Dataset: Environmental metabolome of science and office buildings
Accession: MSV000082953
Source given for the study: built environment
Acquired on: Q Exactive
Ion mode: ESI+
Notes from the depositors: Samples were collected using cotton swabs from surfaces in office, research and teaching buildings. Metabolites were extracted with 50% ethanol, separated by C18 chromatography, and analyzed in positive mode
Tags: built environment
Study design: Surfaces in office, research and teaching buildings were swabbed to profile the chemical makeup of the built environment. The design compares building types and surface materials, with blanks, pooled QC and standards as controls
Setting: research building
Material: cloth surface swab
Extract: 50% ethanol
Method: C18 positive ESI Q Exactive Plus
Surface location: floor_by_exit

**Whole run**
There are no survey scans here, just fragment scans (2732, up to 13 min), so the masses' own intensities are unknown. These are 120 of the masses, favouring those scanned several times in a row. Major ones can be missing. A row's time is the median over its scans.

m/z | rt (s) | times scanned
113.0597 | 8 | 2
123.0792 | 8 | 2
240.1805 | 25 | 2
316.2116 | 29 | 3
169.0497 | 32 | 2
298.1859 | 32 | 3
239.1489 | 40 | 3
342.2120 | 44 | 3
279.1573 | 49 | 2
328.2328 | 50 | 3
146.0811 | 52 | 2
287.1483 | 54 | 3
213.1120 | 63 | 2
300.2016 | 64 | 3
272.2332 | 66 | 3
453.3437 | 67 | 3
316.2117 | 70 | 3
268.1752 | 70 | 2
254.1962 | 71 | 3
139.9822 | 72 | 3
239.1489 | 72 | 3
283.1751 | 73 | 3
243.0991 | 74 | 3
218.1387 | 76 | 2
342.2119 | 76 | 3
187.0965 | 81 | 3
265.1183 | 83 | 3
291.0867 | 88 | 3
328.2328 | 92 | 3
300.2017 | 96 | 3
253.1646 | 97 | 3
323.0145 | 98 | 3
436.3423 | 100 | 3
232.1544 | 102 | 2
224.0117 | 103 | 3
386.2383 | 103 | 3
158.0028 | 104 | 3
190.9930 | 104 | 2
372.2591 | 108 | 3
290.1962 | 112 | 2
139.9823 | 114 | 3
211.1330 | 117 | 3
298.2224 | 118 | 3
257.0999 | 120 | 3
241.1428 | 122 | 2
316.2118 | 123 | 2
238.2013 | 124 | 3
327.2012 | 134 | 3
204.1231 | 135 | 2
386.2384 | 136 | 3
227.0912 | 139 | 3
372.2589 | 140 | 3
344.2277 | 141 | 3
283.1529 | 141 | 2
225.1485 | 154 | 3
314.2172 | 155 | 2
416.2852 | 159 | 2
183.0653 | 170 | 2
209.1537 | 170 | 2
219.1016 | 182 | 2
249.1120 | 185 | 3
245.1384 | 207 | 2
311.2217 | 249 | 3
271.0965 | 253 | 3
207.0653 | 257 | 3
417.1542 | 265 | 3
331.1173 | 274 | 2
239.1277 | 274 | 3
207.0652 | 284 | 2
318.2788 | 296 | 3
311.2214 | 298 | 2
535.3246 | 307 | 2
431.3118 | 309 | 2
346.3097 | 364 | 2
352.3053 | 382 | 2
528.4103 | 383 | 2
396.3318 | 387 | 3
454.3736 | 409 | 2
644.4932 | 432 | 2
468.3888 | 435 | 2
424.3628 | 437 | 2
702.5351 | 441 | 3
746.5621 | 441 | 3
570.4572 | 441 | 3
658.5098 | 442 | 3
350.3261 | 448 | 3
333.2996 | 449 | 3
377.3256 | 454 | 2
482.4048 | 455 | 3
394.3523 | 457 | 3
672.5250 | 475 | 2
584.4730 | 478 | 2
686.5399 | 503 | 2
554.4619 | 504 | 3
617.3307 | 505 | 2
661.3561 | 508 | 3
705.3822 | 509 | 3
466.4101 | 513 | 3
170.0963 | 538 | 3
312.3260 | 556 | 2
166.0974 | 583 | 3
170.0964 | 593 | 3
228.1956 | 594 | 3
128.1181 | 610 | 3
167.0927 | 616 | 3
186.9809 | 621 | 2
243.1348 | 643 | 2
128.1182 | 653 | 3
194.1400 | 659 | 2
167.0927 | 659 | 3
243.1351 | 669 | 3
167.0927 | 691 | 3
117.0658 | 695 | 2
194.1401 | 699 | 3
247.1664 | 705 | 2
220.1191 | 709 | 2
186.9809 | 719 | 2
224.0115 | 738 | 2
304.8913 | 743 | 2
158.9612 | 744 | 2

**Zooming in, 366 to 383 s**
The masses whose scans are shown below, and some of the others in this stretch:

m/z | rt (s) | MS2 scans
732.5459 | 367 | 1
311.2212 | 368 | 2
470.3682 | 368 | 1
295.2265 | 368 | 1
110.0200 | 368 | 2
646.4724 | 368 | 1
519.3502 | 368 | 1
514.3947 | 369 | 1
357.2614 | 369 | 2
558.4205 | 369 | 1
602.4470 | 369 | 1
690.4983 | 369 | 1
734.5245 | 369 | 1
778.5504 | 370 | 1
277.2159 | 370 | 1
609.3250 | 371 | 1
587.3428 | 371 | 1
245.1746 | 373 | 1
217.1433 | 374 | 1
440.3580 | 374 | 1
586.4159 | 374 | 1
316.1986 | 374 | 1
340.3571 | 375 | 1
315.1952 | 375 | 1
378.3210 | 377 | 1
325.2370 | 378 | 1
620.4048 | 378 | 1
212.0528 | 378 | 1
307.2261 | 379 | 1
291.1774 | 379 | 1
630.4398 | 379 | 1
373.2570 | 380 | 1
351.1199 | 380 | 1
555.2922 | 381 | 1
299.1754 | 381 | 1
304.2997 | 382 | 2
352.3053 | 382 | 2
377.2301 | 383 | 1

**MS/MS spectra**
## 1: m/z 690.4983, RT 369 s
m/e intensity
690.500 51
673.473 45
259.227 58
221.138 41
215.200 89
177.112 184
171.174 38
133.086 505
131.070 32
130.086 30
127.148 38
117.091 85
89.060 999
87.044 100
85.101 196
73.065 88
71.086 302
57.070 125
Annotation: Tentatively CCCCCCCCCOCCOCCOCCOCCOCCOCCOCCOCCOCCOCCOCCOCCO (C33H68O13, [M+NH4]+).
Possible structures for C33H68O13 [M+NH4]+ (probability): 53% CCCCCCCCCOCCOCCOCCOCCOCCOCCOCCOCCOCCOCCOCCOCCO | 47% not listed
Annotated peaks: 690.500 C33H72NO13+ (precursor) | 673.473 C33H69O13+ loss of NH3 | 259.227 C15H31O3+ | 221.138 C10H21O5+ | 215.200 C13H27O2+ | 177.112 C8H17O4+ | 133.086 C6H13O3+ | 117.091 C6H13O2+ | 89.060 C4H9O2+ | 87.044 C4H7O2+ | 85.101 C6H13+ | 73.065 C4H9O+ | 71.086 C5H11+ | 57.070 C4H9+

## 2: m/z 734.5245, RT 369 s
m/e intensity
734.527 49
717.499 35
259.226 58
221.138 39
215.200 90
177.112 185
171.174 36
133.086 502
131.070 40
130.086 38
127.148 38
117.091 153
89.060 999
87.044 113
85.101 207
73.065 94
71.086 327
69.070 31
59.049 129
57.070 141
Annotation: [M+NH4]+ of C35H72O14; a weak lead is CCCCCCCCCOCCOCCOCCOCCOCCOCCOCCOCCOCCOCCOCCOCCOCCO or something close to it.
Possible structures for C35H72O14 [M+NH4]+ (probability): 40% CCCCCCCCCOCCOCCOCCOCCOCCOCCOCCOCCOCCOCCOCCOCCOCCO | 60% not listed
Annotated peaks: 734.527 C35H76NO14+ (precursor) | 259.226 C15H31O3+ | 215.200 C13H27O2+ | 177.112 C8H17O4+ | 133.086 C6H13O3+ | 117.091 C6H13O2+ | 89.060 C4H9O2+ | 87.044 C4H7O2+ | 85.101 C6H13+ | 73.065 C4H9O+ | 71.086 C5H11+ | 59.049 C3H7O+ | 57.070 C4H9+

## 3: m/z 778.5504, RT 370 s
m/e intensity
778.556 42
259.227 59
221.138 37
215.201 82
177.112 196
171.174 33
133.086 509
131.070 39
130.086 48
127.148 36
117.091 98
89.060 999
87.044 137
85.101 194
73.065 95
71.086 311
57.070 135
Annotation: [M+NH4]+ of C37H76O15; a weak lead is CCCCCCCCCOCCOCCOCCOCCOCCOCCOCCOCCOCCOCCOCCOCCOCCOCCO or something close to it.
Possible structures for C37H76O15 [M+NH4]+ (probability): 38% CCCCCCCCCOCCOCCOCCOCCOCCOCCOCCOCCOCCOCCOCCOCCOCCOCCO | 62% not listed
Annotated peaks: 778.556 C37H80NO15+ (precursor) | 259.227 C15H31O3+ | 215.201 C13H27O2+ | 177.112 C8H17O4+ | 133.086 C6H13O3+ | 117.091 C6H13O2+ | 89.060 C4H9O2+ | 87.044 C4H7O2+ | 85.101 C6H13+ | 73.065 C4H9O+ | 71.086 C5H11+ | 57.070 C4H9+

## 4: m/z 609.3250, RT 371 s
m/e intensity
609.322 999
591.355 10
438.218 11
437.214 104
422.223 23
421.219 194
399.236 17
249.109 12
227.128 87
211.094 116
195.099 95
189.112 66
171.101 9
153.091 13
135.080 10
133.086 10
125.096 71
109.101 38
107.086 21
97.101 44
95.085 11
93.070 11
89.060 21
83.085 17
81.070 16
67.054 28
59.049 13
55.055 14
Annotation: Tentative composition C30H50NaO11+.
Annotated peaks: 609.322 C30H50NaO11+ (precursor) | 437.214 C21H34NaO8+ loss of C9H16O3 | 421.219 C21H34NaO7+ loss of C9H16O4 | 249.109 C12H18NaO4+ | 227.128 C12H19O4+ | 211.094 C9H16NaO4+ | 195.099 C9H16NaO3+ | 189.112 C9H17O4+ | 171.101 C9H15O3+ | 153.091 C9H13O2+ | 135.080 C9H11O+ | 133.086 C6H13O3+ | 125.096 C8H13O+ | 109.101 C8H13+ | 107.086 C8H11+ | 97.101 C7H13+ | 95.085 C7H11+ | 93.070 C7H9+ | 89.060 C4H9O2+ | 83.085 C6H11+ | 81.070 C6H9+ | 67.054 C5H7+ | 59.049 C3H7O+ | 55.055 C4H7+

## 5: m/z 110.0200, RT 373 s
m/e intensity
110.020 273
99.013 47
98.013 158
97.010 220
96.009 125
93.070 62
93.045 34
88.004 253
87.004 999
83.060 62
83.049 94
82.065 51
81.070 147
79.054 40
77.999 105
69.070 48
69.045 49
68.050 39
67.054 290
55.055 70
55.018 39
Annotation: Formula: undetermined. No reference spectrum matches.

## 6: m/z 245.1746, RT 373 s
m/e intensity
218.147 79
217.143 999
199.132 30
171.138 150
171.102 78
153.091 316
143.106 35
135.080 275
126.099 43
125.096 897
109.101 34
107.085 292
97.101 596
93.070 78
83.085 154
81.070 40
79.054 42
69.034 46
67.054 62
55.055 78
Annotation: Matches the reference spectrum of Diethyl azelate. Formula C13H24O4, ion [M+H]+, structure CCOC(=O)CCCCCCCC(=O)OCC.
Annotated peaks: 217.143 C11H21O4+ loss of C2H4 | 199.132 C11H19O3+ loss of C2H6O | 171.138 C10H19O2+ loss of C3H6O2 | 171.102 C9H15O3+ loss of C4H10O | 143.106 C8H15O2+ loss of C5H10O2 | 125.096 C8H13O+ loss of C5H12O3 | 109.101 C8H13+ loss of C5H12O4 | 107.085 C8H11+ | 97.101 C7H13+ loss of C6H12O4 | 93.070 C7H9+ | 83.085 C6H11+ loss of C7H14O4 | 81.070 C6H9+ loss of C7H16O4

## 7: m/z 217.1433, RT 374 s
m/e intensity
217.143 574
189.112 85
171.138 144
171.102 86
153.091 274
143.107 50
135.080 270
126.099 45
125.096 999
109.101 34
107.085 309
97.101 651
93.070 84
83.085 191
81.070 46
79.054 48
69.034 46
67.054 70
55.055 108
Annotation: Ion formula C11H21O4+; adduct and structure open.
Annotated peaks: 217.143 C11H21O4+ (precursor) | 189.112 C9H17O4+ loss of C2H4 | 171.138 C10H19O2+ loss of CH2O2 | 171.102 C9H15O3+ loss of C2H6O | 153.091 C9H13O2+ | 143.107 C8H15O2+ loss of C3H6O2 | 135.080 C9H11O+ | 125.096 C8H13O+ loss of C3H8O3 | 107.085 C8H11+ | 97.101 C7H13+ loss of C4H8O4 | 93.070 C7H9+ | 83.085 C6H11+ loss of C5H10O4 | 81.070 C6H9+ loss of C5H12O4 | 79.054 C6H7+ | 69.034 C4H5O+ loss of C7H16O3 | 67.054 C5H7+ loss of C6H14O4 | 55.055 C4H7+ loss of C7H14O4

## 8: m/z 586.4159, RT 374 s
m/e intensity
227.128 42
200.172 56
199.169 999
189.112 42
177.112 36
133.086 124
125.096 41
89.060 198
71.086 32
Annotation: [M+NH4]+ of C28H56O11, probably CCCCCCCCCC(=O)OCCOCCOCCOCCOCCOCCOCCOCCOCCO. Class: Fatty Acyls.
Possible structures for C28H56O11 [M+NH4]+ (probability): 73% CCCCCCCCCC(=O)OCCOCCOCCOCCOCCOCCOCCOCCOCCO | 27% not listed
Annotated peaks: 227.128 C12H19O4+ | 199.169 C12H23O2+ | 189.112 C9H17O4+ | 133.086 C6H13O3+ | 125.096 C8H13O+ | 89.060 C4H9O2+

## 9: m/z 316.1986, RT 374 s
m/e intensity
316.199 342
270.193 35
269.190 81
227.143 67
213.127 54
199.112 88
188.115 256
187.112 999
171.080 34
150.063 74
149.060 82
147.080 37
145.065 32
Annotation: Tentatively CC(C)c1ccc2c(c1)C(=O)CC1C(C)(C(=O)O)CCCC21C (C20H26O3, [M+H]+). What was isolated is the M+1 isotope of that ion.

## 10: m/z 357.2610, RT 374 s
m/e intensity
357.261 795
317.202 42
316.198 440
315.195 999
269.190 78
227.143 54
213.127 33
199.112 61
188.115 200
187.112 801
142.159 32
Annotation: Ion formula C18H38NaO5+; adduct and structure open. This ion alone may not settle the call. Some main peaks are unassigned, so the spectrum may be mixed.

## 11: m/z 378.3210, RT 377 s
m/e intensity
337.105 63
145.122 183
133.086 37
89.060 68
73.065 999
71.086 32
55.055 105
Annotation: Tentative composition C20H44NO5+.
Annotated peaks: 145.122 C8H17O2+ | 73.065 C4H9O+ | 55.055 C4H7+

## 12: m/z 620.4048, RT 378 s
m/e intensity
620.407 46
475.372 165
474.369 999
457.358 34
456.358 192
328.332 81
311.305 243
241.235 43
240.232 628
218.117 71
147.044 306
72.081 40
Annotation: Formula candidates: C37H54N3O5+, score 0.16. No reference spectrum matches.

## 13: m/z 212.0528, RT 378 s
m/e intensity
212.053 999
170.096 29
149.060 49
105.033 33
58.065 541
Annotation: Low-mass fragments fit 58.065 C3H8N+. Formula candidates: C13H10NS+, score 0.64; C7H11NNaO5+, score 0.10. The first would be C13H9NS as [M+H]+. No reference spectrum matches.

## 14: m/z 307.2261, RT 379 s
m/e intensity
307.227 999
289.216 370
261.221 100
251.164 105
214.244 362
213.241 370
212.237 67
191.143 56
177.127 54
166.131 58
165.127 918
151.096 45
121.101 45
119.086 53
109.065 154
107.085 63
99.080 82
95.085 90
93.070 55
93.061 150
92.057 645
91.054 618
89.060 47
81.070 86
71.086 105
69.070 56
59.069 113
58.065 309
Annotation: Tentative composition C19H31O3+.
Possible structures for C19H30O3 [M+H]+ (probability): 31% 9-(3-methyl-5-pentylfuran-2-yl)non-8-enoic acid, CCCCCc1cc(C)c(C=CCCCCCCC(=O)O)o1 | 69% not listed
Annotated peaks: 307.227 C19H31O3+ (precursor) | 289.216 C19H29O2+ loss of H2O | 261.221 C18H29O+ loss of CH2O2 | 251.164 C15H23O3+ loss of C4H8 | 191.143 C13H19O+ loss of C6H12O2 | 177.127 C12H17O+ loss of C7H14O2 | 165.127 C11H17O+ loss of C8H14O2 | 121.101 C9H13+ loss of C10H18O3 | 119.086 C9H11+ loss of C10H20O3 | 109.065 C7H9O+ loss of C12H22O2 | 107.085 C8H11+ | 99.080 C6H11O+ | 95.085 C7H11+ | 93.070 C7H9+ | 91.054 C7H7+ | 81.070 C6H9+ | 71.086 C5H11+ | 69.070 C5H9+

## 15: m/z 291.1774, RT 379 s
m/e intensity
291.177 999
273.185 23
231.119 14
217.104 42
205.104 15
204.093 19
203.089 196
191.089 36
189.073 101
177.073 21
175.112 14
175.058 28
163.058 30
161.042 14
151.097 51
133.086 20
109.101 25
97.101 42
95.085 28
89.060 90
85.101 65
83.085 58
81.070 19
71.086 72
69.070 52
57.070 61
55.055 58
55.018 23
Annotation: Low-mass fragments fit 151.097 C6H15O4+, 109.101 C8H13+, 97.101 C7H13+, 95.085 C7H11+, 89.060 C4H9O2+, 85.101 C6H13+, 83.085 C6H11+, 81.070 C6H9+, 71.086 C5H11+, 69.070 C5H9+, 57.070 C4H9+, 55.055 C4H7+, 55.018 C3H3O+. Commonly read as 89.060 (polyethylene glycol unit), though other structures fit. Formula: undetermined. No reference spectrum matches.

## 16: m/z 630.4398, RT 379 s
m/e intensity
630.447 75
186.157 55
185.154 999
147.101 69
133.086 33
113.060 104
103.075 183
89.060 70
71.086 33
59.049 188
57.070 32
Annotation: Formula candidates: C34H64NO7S+, score 0.78. If C34H64NO7S+: assigned product ions: 185.154 C11H21O2+, 147.101 C7H15O3+, 113.060 C6H9O2+, 103.075 C5H11O2+, 59.049 C3H7O+. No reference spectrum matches.

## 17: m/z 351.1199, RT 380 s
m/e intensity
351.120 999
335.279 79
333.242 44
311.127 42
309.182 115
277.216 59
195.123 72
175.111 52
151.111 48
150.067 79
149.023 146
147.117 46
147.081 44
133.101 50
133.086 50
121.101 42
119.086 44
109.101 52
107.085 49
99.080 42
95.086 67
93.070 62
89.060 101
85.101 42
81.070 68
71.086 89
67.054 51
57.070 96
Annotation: Ion C19H20NaO5+, likely [M+Na]+ of C19H20O5; structure open.
Annotated peaks: 351.120 C19H20NaO5+ (precursor) | 311.127 C19H19O4+ loss of HNaO | 175.111 C12H15O+ loss of C7H5NaO4 | 151.111 C10H15O+ | 150.067 C9H10O2+• | 149.023 C8H5O3+ | 147.117 C11H15+ | 147.081 C10H11O+ | 133.101 C10H13+ | 121.101 C9H13+ | 119.086 C9H11+ | 109.101 C8H13+ | 107.085 C8H11+ | 99.080 C6H11O+ | 95.086 C7H11+ | 93.070 C7H9+ | 85.101 C6H13+ | 81.070 C6H9+ | 71.086 C5H11+ | 67.054 C5H7+ | 57.070 C4H9+

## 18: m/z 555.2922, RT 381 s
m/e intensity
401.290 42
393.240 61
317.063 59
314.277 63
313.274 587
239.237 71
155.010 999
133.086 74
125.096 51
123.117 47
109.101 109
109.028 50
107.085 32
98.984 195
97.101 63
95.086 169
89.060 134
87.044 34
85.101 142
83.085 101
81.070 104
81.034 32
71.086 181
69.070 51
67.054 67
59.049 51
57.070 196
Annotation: Likely the lipid LPI 16:0 (C25H49O12P, [M+H-H2O]+).
Annotated peaks: 401.290 C22H41O6+ loss of C3H7O5P | 393.240 C19H38O6P+ loss of C6H10O5 | 317.063 C9H18O10P+ | 313.274 C19H37O3+ | 239.237 C16H31O+ | 155.010 C3H8O5P+ | 133.086 C6H13O3+ | 125.096 C8H13O+ | 123.117 C9H15+ | 109.101 C8H13+ | 109.028 C6H5O2+ | 98.984 H4O4P+ | 97.101 C7H13+ | 95.086 C7H11+ | 89.060 C4H9O2+ | 85.101 C6H13+ | 83.085 C6H11+ | 81.070 C6H9+ | 71.086 C5H11+ | 69.070 C5H9+ | 67.054 C5H7+ | 59.049 C3H7O+ | 57.070 C4H9+

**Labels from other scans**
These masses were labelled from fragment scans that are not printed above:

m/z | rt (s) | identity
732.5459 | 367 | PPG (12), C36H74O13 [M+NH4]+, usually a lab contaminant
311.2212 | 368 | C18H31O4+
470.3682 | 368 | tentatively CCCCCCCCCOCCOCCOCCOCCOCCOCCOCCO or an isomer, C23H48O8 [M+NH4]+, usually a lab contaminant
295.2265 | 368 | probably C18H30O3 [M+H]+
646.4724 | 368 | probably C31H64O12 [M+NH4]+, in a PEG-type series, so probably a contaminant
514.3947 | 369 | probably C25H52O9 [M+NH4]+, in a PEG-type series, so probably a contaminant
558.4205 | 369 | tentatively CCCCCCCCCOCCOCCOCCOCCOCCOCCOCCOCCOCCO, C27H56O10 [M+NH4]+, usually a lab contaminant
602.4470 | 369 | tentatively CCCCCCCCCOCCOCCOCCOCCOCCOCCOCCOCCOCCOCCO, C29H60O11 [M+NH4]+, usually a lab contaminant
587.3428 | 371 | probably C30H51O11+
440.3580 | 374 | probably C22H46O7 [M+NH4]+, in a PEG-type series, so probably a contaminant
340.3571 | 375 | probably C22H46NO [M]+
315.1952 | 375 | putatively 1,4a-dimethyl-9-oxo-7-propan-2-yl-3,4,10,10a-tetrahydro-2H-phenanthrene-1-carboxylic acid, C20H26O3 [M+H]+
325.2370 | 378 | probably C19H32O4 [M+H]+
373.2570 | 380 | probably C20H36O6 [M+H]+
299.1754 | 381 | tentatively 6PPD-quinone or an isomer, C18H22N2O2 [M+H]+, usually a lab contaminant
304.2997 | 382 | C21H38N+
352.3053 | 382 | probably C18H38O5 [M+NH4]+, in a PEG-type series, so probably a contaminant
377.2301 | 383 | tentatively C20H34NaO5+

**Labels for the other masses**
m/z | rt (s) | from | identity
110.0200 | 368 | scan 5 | unassigned
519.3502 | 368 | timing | probably [M+Na]+ of the molecule that gives 514.3947 (C25H52O9), in a PEG-type series, so probably a contaminant
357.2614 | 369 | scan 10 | probably C18H38NaO5+ (the spectrum may be mixed)
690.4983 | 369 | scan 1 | tentatively CCCCCCCCCOCCOCCOCCOCCOCCOCCOCCOCCOCCOCCOCCOCCO, C33H68O13 [M+NH4]+, usually a lab contaminant
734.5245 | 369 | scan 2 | tentatively CCCCCCCCCOCCOCCOCCOCCOCCOCCOCCOCCOCCOCCOCCOCCOCCO or an isomer, C35H72O14 [M+NH4]+, usually a lab contaminant
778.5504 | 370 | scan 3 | tentatively CCCCCCCCCOCCOCCOCCOCCOCCOCCOCCOCCOCCOCCOCCOCCOCCOCCO or an isomer, C37H76O15 [M+NH4]+, usually a lab contaminant
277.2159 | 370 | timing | probably [M+H-H2O]+ of the molecule that gives 295.2265 (C18H30O3)
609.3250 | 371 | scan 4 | tentatively C30H50NaO11+
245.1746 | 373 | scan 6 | putatively Diethyl azelate, C13H24O4 [M+H]+, usually a lab contaminant
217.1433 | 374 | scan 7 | C11H21O4+
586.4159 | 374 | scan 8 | likely CCCCCCCCCC(=O)OCCOCCOCCOCCOCCOCCOCCOCCOCCO, C28H56O11 [M+NH4]+, usually a lab contaminant
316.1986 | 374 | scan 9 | perhaps an isotope peak of C20H27O3+
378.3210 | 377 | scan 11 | tentatively C20H44NO5+
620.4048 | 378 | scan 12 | unassigned
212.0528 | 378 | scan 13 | unassigned
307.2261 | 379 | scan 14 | tentatively C19H31O3+
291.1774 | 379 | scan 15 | unassigned
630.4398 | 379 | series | likely a PEG-type polymer or detergent, one of a series 44.026 Da apart in neutral mass
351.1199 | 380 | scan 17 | probably C19H20O5 [M+Na]+
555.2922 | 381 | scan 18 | likely LPI 16:0, C25H49O12P [M+H-H2O]+

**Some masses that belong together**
- At 368 s, 2 masses probably come from one molecule, C18H30O3: 295.2265 [M+H]+ and 277.2159 [M+H-H2O]+.
- At 369 s, 2 masses probably come from one molecule, C25H52O9, in a PEG-type series, so probably a contaminant: 514.3947 [M+NH4]+ and 519.3502 [M+Na]+.